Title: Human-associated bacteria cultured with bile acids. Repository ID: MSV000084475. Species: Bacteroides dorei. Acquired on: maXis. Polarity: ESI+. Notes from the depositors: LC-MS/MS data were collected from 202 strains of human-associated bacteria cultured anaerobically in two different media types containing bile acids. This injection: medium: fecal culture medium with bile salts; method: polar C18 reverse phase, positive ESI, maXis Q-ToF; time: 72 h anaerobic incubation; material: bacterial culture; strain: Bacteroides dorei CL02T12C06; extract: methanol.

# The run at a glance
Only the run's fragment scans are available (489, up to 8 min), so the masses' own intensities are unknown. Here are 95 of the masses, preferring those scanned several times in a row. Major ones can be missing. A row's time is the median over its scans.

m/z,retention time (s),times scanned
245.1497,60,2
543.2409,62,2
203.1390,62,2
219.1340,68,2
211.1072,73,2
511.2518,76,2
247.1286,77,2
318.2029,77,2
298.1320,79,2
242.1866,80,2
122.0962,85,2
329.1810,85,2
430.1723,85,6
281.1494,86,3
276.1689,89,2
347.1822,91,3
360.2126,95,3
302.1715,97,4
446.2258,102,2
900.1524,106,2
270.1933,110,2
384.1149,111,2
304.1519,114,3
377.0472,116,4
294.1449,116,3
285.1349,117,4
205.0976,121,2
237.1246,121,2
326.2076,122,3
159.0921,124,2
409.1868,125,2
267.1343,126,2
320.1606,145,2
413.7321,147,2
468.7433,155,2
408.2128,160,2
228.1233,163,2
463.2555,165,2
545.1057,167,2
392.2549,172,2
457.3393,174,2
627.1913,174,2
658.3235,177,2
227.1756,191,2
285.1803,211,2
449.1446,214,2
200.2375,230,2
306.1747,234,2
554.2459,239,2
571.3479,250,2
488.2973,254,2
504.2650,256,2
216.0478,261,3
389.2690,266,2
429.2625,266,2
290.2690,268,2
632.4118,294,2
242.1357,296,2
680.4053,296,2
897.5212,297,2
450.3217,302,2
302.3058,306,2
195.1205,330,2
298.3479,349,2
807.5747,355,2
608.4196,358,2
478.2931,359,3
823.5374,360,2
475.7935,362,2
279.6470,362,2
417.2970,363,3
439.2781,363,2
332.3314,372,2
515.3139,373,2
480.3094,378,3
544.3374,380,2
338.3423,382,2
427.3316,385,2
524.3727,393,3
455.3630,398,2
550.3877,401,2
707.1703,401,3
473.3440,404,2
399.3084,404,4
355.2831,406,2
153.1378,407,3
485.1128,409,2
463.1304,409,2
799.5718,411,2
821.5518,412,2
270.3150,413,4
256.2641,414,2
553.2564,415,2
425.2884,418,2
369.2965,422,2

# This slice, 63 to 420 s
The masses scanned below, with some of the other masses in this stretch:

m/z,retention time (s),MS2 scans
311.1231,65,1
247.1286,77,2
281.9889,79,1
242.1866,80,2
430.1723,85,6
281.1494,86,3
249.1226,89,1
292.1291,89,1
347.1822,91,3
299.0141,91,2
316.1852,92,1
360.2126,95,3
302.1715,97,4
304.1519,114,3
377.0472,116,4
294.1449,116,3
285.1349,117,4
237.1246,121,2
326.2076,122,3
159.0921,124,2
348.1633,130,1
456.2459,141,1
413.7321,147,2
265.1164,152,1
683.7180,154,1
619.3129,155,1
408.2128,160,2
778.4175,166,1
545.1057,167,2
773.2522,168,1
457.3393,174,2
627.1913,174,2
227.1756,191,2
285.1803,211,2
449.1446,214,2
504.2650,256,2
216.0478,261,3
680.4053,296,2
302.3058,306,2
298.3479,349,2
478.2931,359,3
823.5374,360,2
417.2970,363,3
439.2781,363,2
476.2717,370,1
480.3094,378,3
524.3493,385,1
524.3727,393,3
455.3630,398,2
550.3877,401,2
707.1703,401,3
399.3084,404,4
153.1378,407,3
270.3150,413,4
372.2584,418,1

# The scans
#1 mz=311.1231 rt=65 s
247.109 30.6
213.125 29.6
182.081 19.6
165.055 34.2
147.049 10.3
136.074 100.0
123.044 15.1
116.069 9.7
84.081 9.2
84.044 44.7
Composition C14H19N2O6+; not identified further. Estimated probability 0.99. Likely class: Carboxylic acids and derivatives.
Fragment ions:
84.044 = C4H6NO+
84.081 = C5H10N+
123.044 = C7H7O2+
165.055 = C9H9O3+
182.081 = C9H12NO3+
247.109 = C13H15N2O3+

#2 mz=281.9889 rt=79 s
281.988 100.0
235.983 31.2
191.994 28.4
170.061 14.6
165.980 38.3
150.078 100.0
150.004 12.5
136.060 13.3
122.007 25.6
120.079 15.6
Neutral losses: CH2O2 to 235.983.

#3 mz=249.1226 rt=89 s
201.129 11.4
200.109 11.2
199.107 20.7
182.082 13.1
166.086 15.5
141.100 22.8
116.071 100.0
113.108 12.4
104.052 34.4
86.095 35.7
Low-mass fragments fit 116.071 C5H10NO2+, 113.108 C6H13N2+.

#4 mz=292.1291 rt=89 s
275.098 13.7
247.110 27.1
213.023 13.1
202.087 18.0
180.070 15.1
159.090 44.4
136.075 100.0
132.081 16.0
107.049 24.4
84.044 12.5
C14H18N3O4+; most likely C14H17N3O4 as [M+H]+. No structure assigned. Estimated probability 0.77.
Fragment ions:
84.044 = C4H6NO+
107.049 = C7H7O+
132.081 = C9H10N+
136.075 = C8H10NO+
202.087 = C12H12NO2+

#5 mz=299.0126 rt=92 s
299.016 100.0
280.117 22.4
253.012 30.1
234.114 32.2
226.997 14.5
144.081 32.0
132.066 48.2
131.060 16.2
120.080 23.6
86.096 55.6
Low-mass fragments fit 86.096 C5H12N+.

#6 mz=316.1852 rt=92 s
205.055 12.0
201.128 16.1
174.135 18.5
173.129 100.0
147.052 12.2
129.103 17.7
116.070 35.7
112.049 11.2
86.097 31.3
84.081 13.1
Low-mass fragments fit 129.103 C6H13N2O+, 116.070 C5H10NO2+, 86.097 C5H12N+, 84.081 C5H10N+.

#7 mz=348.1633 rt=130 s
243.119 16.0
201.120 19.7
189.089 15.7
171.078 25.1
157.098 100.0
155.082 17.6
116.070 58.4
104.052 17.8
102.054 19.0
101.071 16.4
Low-mass fragments fit 116.070 C5H10NO2+, 102.054 C4H8NO2+, 101.071 C4H9N2O+.

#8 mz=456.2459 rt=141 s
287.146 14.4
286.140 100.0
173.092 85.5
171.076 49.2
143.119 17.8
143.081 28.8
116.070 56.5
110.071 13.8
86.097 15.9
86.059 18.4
C20H34N5O7+; most likely C20H33N5O7 as [M+H]+. No structure assigned. Estimated probability 0.89.
Fragment ions:
86.059 = C4H8NO+
86.097 = C5H12N+
110.071 = C5H8N3+
116.070 = C5H10NO2+
143.081 = C6H11N2O2+
171.076 = C7H11N2O3+
173.092 = C7H13N2O3+
286.140 = C12H20N3O5+

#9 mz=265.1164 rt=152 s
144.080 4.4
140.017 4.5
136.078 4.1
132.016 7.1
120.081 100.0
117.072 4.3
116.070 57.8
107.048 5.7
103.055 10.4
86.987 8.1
C11H18N2NaO4+; most likely C11H18N2O4 as [M+Na]+. No structure assigned. Estimated probability 0.71. Likely class: Carboxylic acids and derivatives. Another ion of the same compound would help confirm this.
Fragment ions:
103.055 = C8H7+
107.048 = C7H7O+
116.070 = C5H10NO2+
120.081 = C8H10N+
144.080 = C10H10N+

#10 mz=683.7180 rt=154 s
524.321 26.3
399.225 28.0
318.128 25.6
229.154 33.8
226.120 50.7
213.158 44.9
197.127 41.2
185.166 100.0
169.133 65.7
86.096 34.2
Low-mass fragments fit 86.096 C5H12N+.

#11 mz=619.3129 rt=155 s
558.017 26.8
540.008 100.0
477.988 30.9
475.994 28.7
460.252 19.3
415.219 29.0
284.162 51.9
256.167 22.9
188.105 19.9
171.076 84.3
C29H43N6O9+; most likely C29H42N6O9 as [M+H]+. No structure assigned. Estimated probability 0.77.
Fragment ions:
171.076 = C7H11N2O3+
415.219 = C18H31N4O7+
460.252 = C22H38NO9+

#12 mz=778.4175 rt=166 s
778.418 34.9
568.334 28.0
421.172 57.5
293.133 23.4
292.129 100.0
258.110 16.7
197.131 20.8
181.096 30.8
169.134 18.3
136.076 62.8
Low-mass fragments fit 136.076 C8H10NO+.

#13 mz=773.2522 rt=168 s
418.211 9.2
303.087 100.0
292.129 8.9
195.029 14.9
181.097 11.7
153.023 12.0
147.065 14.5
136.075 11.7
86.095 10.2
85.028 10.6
Low-mass fragments fit 85.028 C4H5O2+.

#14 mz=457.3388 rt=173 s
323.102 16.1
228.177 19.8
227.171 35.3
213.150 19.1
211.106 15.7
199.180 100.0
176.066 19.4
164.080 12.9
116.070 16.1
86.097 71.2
C23H45N4O5+; most likely C23H44N4O5 as [M+H]+. No structure assigned. A better scan would help confirm this. Estimated probability 0.88.
Fragment ions:
86.097 = C5H12N+
116.070 = C5H10NO2+
176.066 = C5H10N3O4+
199.180 = C11H23N2O+
213.150 = C15H19N+•

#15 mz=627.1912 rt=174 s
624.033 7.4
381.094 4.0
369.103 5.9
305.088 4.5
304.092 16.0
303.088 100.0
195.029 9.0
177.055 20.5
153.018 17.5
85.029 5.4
C28H35O16+; most likely C28H34O16 as [M+H]+. No structure assigned. A better scan would help confirm this. Estimated probability 0.79.
Fragment ions:
85.029 = C4H5O2+
153.018 = C7H5O4+
177.055 = C10H9O3+
195.029 = C9H7O5+
303.088 = C16H15O6+
369.103 = C13H21O12+

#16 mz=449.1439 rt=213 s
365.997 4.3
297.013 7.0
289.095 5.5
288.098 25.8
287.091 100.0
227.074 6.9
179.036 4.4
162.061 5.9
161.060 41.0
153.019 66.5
Likely Isosakuranin, COc1ccc(C2CC(=O)c3c(O)cc(OC4OC(CO)C(O)C(O)C4O)cc3O2)cc1 or a close isomer (C22H24O10, [M+H]+). Estimated probability 0.84.
Fragment ions:
153.019 = C7H5O4+
161.060 = C10H9O2+
287.091 = C16H15O5+
288.098 = C16H16O5+•
Candidates for C22H24O10 [M+H]+, with the chance of each:
Isosakuranin, COc1ccc(C2CC(=O)c3c(O)cc(OC4OC(CO)C(O)C(O)C4O)cc3O2)cc1 0.10
not listed 0.90

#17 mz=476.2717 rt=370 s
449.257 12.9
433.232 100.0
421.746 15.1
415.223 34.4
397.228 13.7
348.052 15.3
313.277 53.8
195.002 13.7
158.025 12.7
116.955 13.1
Tentatively the lipid LPE 16:0 (C21H44NO7P, [M+Na]+). A better scan would help confirm this. Estimated probability 0.70.
Fragment ions:
195.002 = C3H9NaO6P+
415.223 = C19H37NaO6P+
433.232 = C19H39NaO7P+

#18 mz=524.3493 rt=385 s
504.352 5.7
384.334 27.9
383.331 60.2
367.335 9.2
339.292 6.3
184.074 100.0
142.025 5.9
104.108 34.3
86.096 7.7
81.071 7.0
Neutral losses: C2H8NO4P to 383.331. Low-mass fragments fit 104.108 C5H14NO+, 86.096 C5H12N+.

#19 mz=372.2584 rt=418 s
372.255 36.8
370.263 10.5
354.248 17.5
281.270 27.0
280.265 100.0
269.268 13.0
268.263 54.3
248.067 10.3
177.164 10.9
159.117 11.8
Neutral losses: H2O to 354.248. Low-mass fragments fit 159.117 C12H15+. Formula candidates: C20H38NO3S+, score 0.35.

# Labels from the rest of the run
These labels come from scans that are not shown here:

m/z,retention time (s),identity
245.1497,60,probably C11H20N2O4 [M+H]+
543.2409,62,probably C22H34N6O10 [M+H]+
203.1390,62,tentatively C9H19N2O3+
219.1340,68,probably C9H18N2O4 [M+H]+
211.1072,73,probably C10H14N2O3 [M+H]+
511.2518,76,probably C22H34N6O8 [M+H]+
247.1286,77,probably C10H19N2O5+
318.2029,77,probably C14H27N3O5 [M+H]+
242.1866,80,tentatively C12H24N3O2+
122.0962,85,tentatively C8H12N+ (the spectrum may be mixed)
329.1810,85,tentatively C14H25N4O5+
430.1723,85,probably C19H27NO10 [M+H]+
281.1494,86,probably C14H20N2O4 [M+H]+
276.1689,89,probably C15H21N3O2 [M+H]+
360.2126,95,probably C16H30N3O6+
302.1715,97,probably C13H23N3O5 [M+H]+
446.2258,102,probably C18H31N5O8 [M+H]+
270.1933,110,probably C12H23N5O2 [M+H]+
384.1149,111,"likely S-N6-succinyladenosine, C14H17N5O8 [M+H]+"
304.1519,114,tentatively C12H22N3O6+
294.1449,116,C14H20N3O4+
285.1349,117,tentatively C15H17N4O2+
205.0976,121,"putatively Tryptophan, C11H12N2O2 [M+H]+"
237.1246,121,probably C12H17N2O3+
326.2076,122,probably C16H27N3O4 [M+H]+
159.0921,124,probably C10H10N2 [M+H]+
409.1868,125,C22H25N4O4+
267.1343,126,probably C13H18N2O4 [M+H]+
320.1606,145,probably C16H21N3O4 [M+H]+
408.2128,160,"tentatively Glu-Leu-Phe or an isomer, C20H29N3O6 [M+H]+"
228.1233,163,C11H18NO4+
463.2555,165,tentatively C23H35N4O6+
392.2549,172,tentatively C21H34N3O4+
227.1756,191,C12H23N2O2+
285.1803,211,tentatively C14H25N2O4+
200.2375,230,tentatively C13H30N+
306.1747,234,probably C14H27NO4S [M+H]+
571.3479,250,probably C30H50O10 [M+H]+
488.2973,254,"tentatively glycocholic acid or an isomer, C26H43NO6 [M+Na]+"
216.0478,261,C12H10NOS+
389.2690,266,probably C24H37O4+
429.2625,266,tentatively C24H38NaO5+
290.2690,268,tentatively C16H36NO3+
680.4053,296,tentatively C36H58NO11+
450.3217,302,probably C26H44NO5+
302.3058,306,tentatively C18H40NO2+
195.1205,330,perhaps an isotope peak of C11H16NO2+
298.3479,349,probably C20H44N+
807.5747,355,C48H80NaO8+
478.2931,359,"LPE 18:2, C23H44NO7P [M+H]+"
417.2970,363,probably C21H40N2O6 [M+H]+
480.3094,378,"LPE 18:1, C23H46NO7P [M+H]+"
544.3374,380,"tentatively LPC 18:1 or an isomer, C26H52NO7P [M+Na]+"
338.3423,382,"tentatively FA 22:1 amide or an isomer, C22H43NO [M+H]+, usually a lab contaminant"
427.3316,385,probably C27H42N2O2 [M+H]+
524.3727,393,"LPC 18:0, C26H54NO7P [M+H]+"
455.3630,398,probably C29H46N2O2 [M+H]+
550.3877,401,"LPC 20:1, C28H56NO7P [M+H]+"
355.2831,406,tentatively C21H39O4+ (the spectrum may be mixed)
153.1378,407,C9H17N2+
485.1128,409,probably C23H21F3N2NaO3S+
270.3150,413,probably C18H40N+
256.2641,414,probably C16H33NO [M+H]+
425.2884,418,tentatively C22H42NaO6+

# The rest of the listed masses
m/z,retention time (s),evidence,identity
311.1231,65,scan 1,C14H19N2O6+
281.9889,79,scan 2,not assigned
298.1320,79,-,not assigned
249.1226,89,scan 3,not assigned
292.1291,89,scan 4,probably C14H17N3O4 [M+H]+
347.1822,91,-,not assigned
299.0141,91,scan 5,not assigned
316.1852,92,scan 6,not assigned
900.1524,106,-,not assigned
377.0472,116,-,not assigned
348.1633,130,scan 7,not assigned
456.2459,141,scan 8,probably C20H33N5O7 [M+H]+
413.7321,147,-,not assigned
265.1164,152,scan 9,probably C11H18N2O4 [M+Na]+
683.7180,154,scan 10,not assigned
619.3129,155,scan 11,probably C29H42N6O9 [M+H]+
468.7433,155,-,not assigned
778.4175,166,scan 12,not assigned
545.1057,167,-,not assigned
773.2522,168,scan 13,not assigned
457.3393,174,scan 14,probably C23H44N4O5 [M+H]+
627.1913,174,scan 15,probably C28H34O16 [M+H]+
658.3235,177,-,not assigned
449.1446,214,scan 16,"likely Isosakuranin or an isomer, C22H24O10 [M+H]+"
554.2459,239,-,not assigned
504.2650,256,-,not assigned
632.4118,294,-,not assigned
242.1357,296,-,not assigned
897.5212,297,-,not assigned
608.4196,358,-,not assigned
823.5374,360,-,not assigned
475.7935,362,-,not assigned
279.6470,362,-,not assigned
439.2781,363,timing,probably [M+Na]+ of the molecule that gives 417.2970 (C21H40N2O6)
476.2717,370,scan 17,"tentatively LPE 16:0, C21H44NO7P [M+Na]+"
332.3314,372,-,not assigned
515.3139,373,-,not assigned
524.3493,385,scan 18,not assigned
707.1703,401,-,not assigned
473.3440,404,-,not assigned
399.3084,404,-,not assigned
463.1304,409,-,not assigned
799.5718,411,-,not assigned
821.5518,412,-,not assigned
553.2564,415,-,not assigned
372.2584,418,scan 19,not assigned
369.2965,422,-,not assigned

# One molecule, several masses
- At 363 s, 2 masses probably come from one molecule, C21H40N2O6: 417.2970 [M+H]+ and 439.2781 [M+Na]+.